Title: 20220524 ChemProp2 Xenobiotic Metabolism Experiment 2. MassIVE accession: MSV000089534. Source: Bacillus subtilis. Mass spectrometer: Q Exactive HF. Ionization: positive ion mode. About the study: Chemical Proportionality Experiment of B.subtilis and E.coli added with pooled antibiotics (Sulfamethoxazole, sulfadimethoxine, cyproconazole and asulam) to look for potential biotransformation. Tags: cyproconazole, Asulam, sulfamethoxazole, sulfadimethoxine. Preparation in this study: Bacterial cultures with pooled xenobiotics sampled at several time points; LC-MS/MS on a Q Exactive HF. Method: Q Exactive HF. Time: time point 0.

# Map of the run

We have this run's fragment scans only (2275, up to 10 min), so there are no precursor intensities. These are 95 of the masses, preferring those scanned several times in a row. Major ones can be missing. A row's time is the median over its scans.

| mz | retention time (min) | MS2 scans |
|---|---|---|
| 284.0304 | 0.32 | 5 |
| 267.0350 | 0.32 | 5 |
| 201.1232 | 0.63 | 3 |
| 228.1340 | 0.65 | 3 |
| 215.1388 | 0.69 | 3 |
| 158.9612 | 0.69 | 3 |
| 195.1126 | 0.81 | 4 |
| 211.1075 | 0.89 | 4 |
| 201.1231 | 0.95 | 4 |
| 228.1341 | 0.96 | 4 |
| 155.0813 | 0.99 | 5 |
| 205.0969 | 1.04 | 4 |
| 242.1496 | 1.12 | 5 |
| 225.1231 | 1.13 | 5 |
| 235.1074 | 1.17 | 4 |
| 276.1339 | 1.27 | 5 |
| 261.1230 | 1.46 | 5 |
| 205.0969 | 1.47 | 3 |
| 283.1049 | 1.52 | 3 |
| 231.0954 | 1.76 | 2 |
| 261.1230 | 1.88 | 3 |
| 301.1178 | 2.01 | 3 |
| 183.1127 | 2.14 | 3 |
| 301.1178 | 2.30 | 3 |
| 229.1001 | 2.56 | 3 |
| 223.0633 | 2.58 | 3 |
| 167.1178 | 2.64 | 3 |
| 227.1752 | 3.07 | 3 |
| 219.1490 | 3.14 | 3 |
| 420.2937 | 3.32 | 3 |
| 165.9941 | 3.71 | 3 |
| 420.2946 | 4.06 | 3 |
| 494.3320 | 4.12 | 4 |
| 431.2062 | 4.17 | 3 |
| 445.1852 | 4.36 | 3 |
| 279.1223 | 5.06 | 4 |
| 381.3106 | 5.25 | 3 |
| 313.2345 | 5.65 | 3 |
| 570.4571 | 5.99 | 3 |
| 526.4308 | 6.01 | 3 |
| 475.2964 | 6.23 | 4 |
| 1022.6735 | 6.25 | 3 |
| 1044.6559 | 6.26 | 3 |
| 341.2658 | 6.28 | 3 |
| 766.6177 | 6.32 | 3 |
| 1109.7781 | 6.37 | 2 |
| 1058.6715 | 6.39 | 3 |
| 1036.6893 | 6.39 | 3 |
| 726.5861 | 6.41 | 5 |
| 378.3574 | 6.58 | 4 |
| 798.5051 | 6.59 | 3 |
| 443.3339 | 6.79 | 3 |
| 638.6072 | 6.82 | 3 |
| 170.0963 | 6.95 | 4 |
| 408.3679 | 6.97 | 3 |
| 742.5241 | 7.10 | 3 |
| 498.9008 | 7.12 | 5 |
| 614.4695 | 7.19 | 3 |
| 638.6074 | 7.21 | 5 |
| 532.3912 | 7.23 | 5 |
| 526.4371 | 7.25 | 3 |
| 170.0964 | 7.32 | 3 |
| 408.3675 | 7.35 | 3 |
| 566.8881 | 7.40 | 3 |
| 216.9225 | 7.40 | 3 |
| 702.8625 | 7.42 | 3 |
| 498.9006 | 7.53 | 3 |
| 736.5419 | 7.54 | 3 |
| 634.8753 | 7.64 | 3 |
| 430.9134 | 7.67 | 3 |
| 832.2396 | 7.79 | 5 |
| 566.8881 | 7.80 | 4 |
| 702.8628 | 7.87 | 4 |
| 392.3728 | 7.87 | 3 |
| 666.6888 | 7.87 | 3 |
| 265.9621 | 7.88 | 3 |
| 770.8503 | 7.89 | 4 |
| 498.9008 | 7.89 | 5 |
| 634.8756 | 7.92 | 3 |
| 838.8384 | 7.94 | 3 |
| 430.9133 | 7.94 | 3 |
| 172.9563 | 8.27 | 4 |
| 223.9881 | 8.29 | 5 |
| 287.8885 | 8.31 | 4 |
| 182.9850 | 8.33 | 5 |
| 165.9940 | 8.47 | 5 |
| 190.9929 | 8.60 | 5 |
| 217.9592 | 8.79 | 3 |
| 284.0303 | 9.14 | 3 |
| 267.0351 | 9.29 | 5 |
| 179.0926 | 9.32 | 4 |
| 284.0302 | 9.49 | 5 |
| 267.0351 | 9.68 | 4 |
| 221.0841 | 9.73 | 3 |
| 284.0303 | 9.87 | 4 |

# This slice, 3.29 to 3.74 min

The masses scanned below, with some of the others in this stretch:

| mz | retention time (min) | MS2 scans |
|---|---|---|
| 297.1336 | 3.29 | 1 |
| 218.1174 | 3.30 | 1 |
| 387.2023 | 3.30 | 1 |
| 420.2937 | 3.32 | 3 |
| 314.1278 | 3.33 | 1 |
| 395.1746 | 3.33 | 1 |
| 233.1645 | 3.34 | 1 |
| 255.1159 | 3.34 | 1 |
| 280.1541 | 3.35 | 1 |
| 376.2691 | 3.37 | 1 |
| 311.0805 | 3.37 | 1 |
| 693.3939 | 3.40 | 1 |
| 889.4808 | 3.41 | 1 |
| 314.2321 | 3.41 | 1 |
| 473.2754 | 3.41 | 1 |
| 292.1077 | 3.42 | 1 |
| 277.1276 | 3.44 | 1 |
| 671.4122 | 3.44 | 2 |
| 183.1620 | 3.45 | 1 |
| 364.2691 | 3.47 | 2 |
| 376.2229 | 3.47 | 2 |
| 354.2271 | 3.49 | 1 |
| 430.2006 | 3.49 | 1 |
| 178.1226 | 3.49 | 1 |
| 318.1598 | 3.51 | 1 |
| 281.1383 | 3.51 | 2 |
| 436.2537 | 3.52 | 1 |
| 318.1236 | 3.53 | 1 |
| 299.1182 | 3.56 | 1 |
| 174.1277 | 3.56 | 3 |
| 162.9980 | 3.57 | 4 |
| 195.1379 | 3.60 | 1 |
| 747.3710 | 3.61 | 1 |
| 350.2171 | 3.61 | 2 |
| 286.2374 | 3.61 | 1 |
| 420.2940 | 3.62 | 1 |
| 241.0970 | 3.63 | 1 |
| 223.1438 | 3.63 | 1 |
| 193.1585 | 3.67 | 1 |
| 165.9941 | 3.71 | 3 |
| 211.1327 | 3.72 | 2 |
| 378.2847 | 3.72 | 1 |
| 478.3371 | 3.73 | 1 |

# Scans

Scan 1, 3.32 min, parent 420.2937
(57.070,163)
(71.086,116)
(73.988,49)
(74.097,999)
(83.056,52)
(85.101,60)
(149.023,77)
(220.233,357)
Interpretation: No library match. Formula: undetermined. Small ions: 149.023 C8H5O3+, 85.101 C6H13+.

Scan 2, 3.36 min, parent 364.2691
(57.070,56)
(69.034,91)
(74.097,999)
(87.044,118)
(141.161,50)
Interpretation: Ion formula C18H38NO6+; adduct and structure open. Confidence 0.98.
Peak assignments: 57.070: C4H9+; 69.034: C4H5O+; 74.097: C4H12N+; 87.044: C4H7O2+
Candidates, with the chance of each: Sorbitan monolaurate, CCCCCCCCCCCC(=O)OCC(O)C1OCC(O)C1O as [M+NH4]+ 0.26; 2-dodecoxy-4,5-dihydroxy-6-(hydroxymethyl)oxan-3-one, CCCCCCCCCCCCOC1OC(CO)C(O)C(O)C1=O as [M+NH4]+ 0.04; CCCCN(CCCC)C(O)COC1C(O)C(CC)OC(OC)C1O as [M+H]+ 0.04; none of these 0.66

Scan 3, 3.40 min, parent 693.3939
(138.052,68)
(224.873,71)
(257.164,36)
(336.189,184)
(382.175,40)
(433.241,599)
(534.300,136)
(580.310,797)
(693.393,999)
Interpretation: C35H54N6NaO7+; most likely C35H54N6O7 as [M+Na]+. No structure assigned. Confidence 0.99. Likely class: Polypeptides.
Peak assignments: 580.310: C29H43N5NaO6+; 693.393: C35H54N6NaO7+ precursor
Candidates for C35H54N6O7 [M+Na]+, with the chance of each: CC(C)CC(NC(=O)C(Cc1ccccc1)NC(=O)C1CCCN1C(=O)C1CCCN1C(=O)C(NC(=O)C(N)C(C)C)C(C)C)C(=O)O 0.45; CCC(C)C(NC(=O)C(Cc1ccccc1)NC(=O)C1CCCN1C(=O)C1CCCN1C(=O)C(NC(=O)C(N)C(C)C)C(C)C)C(=O)O (in silico) 0.05; none of these 0.50

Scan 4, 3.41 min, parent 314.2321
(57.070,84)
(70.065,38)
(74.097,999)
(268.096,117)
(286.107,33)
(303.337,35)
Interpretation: Ion formula C17H32NO4+; adduct and structure open. Confidence 0.91.
Peak assignments: 57.070: C4H9+; 74.097: C4H12N+

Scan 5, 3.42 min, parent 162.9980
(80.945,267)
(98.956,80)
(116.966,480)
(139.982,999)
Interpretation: Likely inorganic or metal-containing ion. Confidence 0.80.

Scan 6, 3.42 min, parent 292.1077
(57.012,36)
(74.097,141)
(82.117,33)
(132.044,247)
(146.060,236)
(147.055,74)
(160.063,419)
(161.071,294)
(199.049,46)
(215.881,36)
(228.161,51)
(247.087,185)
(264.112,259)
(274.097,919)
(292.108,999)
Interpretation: C17H14N3O2+; most likely C17H13N3O2 as [M+H]+. No structure assigned. Confidence 0.98. Likely class: Diazanaphthalenes.
Peak assignments: 132.044: C8H6NO+; 146.060: C9H8NO+; 147.055: C8H7N2O+; 160.063: C9H8N2O+•; 161.071: C9H9N2O+; 199.049: C11H7N2O2+; 247.087: C16H11N2O+; 274.097: C17H12N3O+; 292.108: C17H14N3O2+ precursor
Candidates for C17H13N3O2 [M+H]+, with the chance of each: O=C1Nc2ccccc2C1Cc1nc2ccccc2c(=O)[nH]1 (in silico) 0.16; O=c1c2ccccc2nc2n1C1Nc3ccccc3C1(O)C2 0.05; none of these 0.79

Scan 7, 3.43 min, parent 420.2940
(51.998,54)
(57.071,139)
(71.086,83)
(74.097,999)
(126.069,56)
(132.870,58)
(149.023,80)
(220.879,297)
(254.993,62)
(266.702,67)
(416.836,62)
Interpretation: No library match. Formula: undetermined. Small ions: 149.023 C8H5O3+, 71.086 C5H11+.

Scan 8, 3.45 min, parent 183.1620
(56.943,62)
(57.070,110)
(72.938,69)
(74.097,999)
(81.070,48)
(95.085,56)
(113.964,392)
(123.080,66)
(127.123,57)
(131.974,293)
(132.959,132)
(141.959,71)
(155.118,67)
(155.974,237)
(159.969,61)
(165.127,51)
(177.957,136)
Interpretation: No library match. Formula: undetermined. Small ions: 127.123 C7H15N2+, 74.097 C4H12N+.

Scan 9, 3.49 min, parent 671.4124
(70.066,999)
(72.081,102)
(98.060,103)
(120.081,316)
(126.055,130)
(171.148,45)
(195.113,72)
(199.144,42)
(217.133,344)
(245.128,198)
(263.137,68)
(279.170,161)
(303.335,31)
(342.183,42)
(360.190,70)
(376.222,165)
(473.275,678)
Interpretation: Comes out with scan 3, and together they fit one molecule, C35H54N6O7, as [M+Na]+ there and [M+H]+ here. [M+H]+ of C35H54N6O7; a weak lead is CC(C)CC(NC(=O)C(Cc1ccccc1)NC(=O)C1CCCN1C(=O)C1CCCN1C(=O)C(NC(=O)C(N)C(C)C)C(C)C)C(=O)O or something close to it. Confidence 0.61. Likely class: Polypeptides.
Peak assignments: 70.066: C4H8N+; 72.081: C4H10N+; 98.060: C5H8NO+; 120.081: C8H10N+; 126.055: C6H8NO2+; 195.113: C10H15N2O2+; 199.144: C10H19N2O2+; 217.133: C13H17N2O+; 245.128: C14H17N2O2+; 279.170: C15H23N2O3+; 473.275: C25H37N4O5+

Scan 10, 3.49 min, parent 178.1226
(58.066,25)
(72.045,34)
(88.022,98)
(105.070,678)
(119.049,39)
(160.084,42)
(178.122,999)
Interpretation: Ion formula C11H16NO+; adduct and structure open. Confidence 1.00.
Peak assignments: 72.045: C3H6NO+; 105.070: C8H9+; 119.049: C8H7O+; 178.122: C11H16NO+ precursor

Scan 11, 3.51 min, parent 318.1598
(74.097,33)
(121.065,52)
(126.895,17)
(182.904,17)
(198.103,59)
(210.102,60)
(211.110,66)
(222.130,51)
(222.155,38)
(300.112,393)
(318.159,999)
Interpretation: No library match. Formula: undetermined. Small ions: 121.065 C8H9O+, 74.097 C4H12N+.

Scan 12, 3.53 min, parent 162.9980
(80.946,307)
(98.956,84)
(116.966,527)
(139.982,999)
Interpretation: Likely inorganic or metal-containing ion. Confidence 0.80.

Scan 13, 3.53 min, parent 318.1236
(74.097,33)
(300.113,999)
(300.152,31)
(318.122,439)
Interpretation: Precursor ion composition C19H16N3O2+; no structure assigned.
Peak assignments: 300.113: C19H14N3O+; 318.122: C19H16N3O2+ precursor

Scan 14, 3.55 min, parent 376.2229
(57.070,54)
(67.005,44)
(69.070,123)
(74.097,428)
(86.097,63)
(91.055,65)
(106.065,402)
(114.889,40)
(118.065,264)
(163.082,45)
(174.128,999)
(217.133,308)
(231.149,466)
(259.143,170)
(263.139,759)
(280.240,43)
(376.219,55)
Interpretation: Tentative composition C20H30N3O4+. Confidence 0.88.
Peak assignments: 57.070: C4H9+; 69.070: C5H9+; 74.097: C4H12N+; 86.097: C5H12N+; 91.055: C7H7+; 106.065: C7H8N+; 118.065: C8H8N+; 174.128: C12H16N+; 217.133: C13H17N2O+; 231.149: C14H19N2O+; 263.139: C14H19N2O3+; 376.219: C20H30N3O4+ precursor

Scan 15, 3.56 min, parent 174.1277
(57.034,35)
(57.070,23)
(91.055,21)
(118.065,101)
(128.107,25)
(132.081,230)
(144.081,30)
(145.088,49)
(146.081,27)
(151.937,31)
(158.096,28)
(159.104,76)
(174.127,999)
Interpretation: [M+H]+ of C12H15N, probably 2,2,4-Trimethyl-1,2-dihydroquinoline, CC1=CC(C)(C)Nc2ccccc21. Confidence 0.75.
Peak assignments: 57.070: C4H9+; 91.055: C7H7+; 118.065: C8H8N+; 132.081: C9H10N+; 144.081: C10H10N+; 145.088: C10H11N+•; 158.096: C11H12N+; 159.104: C11H13N+•; 174.127: C12H16N+ precursor
Candidates for C12H15N [M+H]+, with the chance of each: 2,2,4-Trimethyl-1,2-dihydroquinoline, CC1=CC(C)(C)Nc2ccccc21 0.75; none of these 0.25

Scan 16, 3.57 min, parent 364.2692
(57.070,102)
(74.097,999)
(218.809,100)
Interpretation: Ion formula C18H38NO6+; adduct and structure open. Confidence 0.95.
Peak assignments: 57.070: C4H9+; 74.097: C4H12N+

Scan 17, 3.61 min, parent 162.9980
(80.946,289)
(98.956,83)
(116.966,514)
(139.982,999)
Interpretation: Likely inorganic or metal-containing ion. Confidence 0.80.

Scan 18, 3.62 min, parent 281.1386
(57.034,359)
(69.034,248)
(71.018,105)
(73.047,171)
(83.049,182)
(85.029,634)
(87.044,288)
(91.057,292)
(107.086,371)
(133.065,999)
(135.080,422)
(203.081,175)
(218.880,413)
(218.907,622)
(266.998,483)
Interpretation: Ion formula C15H21O5+; adduct and structure open. This scan alone may not settle the call. Confidence 0.94.
Peak assignments: 57.034: C3H5O+; 69.034: C4H5O+; 83.049: C5H7O+; 85.029: C4H5O2+; 87.044: C4H7O2+; 107.086: C8H11+; 133.065: C9H9O+; 135.080: C9H11O+
Candidates, with the chance of each: Cc1ccc(C2OC(CO)C(O)C(C(O)CO)O2)cc1C as [M+H-H2O]+ 0.07; Cc1ccc(C2OCC3OCC(O)C(O)C3O2)cc1C as [M+H]+ (in silico) 0.03; none of these 0.90

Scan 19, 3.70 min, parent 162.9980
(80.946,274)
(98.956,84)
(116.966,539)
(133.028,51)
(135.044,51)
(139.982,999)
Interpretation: Likely inorganic or metal-containing ion. This scan alone may not settle the call. Confidence 0.78.

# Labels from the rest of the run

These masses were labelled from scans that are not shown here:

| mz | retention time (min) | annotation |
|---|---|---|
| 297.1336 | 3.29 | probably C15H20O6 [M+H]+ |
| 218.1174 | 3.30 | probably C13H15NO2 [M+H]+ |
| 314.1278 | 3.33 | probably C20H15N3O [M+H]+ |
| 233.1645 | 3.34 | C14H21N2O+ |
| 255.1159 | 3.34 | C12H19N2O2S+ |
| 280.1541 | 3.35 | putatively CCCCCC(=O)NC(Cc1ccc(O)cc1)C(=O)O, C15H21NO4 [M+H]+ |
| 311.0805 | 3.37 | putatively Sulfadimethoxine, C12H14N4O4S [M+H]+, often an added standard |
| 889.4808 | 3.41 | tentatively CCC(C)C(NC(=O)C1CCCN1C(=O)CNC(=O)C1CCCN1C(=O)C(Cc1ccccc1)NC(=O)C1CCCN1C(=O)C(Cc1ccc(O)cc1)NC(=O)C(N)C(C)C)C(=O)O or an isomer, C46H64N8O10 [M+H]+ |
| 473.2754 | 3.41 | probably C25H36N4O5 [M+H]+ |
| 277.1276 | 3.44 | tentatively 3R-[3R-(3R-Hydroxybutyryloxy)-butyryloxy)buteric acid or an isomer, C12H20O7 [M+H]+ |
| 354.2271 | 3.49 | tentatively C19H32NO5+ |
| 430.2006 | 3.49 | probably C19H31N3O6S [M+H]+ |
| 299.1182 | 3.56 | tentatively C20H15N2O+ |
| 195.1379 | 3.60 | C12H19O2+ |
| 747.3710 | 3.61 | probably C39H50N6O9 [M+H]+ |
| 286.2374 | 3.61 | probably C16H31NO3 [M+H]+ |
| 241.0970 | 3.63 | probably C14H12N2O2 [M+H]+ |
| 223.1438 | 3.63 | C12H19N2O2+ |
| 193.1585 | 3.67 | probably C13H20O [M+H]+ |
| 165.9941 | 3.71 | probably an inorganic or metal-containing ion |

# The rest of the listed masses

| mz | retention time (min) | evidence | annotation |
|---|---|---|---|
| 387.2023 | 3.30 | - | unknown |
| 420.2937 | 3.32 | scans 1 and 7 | unknown |
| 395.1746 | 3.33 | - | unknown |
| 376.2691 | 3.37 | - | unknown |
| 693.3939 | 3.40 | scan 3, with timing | probably [M+Na]+ of the molecule that gives 671.4122 (C35H54N6O7) |
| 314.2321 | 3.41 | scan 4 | C17H32NO4+ |
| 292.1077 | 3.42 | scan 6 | probably C17H13N3O2 [M+H]+ |
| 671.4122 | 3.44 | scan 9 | tentatively CC(C)CC(NC(=O)C(Cc1ccccc1)NC(=O)C1CCCN1C(=O)C1CCCN1C(=O)C(NC(=O)C(N)C(C)C)C(C)C)C(=O)O or an isomer, C35H54N6O7 [M+H]+ |
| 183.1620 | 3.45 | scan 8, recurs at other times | unknown (perhaps background, or a peak's tail) |
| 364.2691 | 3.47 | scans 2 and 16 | C18H38NO6+ |
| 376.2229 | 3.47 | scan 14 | tentatively C20H30N3O4+ |
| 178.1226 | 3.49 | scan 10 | C11H16NO+ |
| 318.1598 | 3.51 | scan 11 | unknown |
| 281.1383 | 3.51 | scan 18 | probably C15H21O5+ |
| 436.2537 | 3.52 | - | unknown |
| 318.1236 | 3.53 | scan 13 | C19H16N3O2+ |
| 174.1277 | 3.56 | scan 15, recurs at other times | likely 2,2,4-Trimethyl-1,2-dihydroquinoline, C12H15N [M+H]+, usually a lab contaminant (perhaps background, or a peak's tail) |
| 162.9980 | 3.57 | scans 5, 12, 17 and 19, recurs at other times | probably an inorganic or metal-containing ion (perhaps background, or a peak's tail) |
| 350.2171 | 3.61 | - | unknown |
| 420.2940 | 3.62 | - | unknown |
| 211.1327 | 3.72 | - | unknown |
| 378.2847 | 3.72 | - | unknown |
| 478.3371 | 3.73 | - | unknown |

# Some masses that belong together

- At 3.44 min, 2 masses probably come from one molecule, tentatively CC(C)CC(NC(=O)C(Cc1ccccc1)NC(=O)C1CCCN1C(=O)C1CCCN1C(=O)C(NC(=O)C(N)C(C)C)C(C)C)C(=O)O or an isomer (C35H54N6O7): 671.4122 [M+H]+ and 693.3939 [M+Na]+.